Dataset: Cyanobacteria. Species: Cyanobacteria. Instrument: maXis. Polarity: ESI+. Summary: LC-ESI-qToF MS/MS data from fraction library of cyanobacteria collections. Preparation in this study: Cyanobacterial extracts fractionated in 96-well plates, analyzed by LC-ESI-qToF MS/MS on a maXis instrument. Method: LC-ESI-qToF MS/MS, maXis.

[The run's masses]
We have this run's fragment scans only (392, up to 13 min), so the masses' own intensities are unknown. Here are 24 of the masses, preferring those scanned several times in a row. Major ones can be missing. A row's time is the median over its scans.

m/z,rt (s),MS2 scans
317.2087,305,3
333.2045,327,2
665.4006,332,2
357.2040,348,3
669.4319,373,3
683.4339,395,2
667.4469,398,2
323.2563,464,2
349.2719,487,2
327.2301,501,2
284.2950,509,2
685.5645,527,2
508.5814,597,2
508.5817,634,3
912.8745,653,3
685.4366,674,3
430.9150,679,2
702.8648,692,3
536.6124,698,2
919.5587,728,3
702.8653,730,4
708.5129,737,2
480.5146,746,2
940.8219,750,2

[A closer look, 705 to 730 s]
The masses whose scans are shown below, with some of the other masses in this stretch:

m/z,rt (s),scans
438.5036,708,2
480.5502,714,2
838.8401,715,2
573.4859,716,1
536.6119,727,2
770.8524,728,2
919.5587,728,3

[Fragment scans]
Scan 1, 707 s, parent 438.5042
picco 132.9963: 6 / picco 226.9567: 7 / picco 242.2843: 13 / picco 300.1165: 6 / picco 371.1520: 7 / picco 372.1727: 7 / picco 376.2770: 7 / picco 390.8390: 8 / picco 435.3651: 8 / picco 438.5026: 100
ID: Best ion formula, uncertain: C30H64N+. This scan alone may not settle the call.

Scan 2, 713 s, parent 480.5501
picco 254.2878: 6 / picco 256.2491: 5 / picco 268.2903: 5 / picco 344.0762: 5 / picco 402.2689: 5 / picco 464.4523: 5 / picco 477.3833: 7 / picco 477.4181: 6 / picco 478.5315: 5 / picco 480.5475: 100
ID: Best ion formula, uncertain: C33H70N+. This scan alone may not settle the call.

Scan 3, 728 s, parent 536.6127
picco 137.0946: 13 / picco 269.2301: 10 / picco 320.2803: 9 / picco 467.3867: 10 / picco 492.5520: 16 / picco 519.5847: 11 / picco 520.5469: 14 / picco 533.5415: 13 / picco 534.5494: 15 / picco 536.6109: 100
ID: Best ion formula, uncertain: C37H78N+.

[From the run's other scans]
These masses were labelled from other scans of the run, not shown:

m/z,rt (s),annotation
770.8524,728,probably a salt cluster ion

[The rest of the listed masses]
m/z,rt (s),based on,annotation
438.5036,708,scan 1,tentatively C30H64N+
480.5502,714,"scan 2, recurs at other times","tentatively C33H70N+ (perhaps background, or a peak's tail)"
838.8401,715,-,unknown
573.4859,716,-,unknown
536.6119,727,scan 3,tentatively C37H78N+
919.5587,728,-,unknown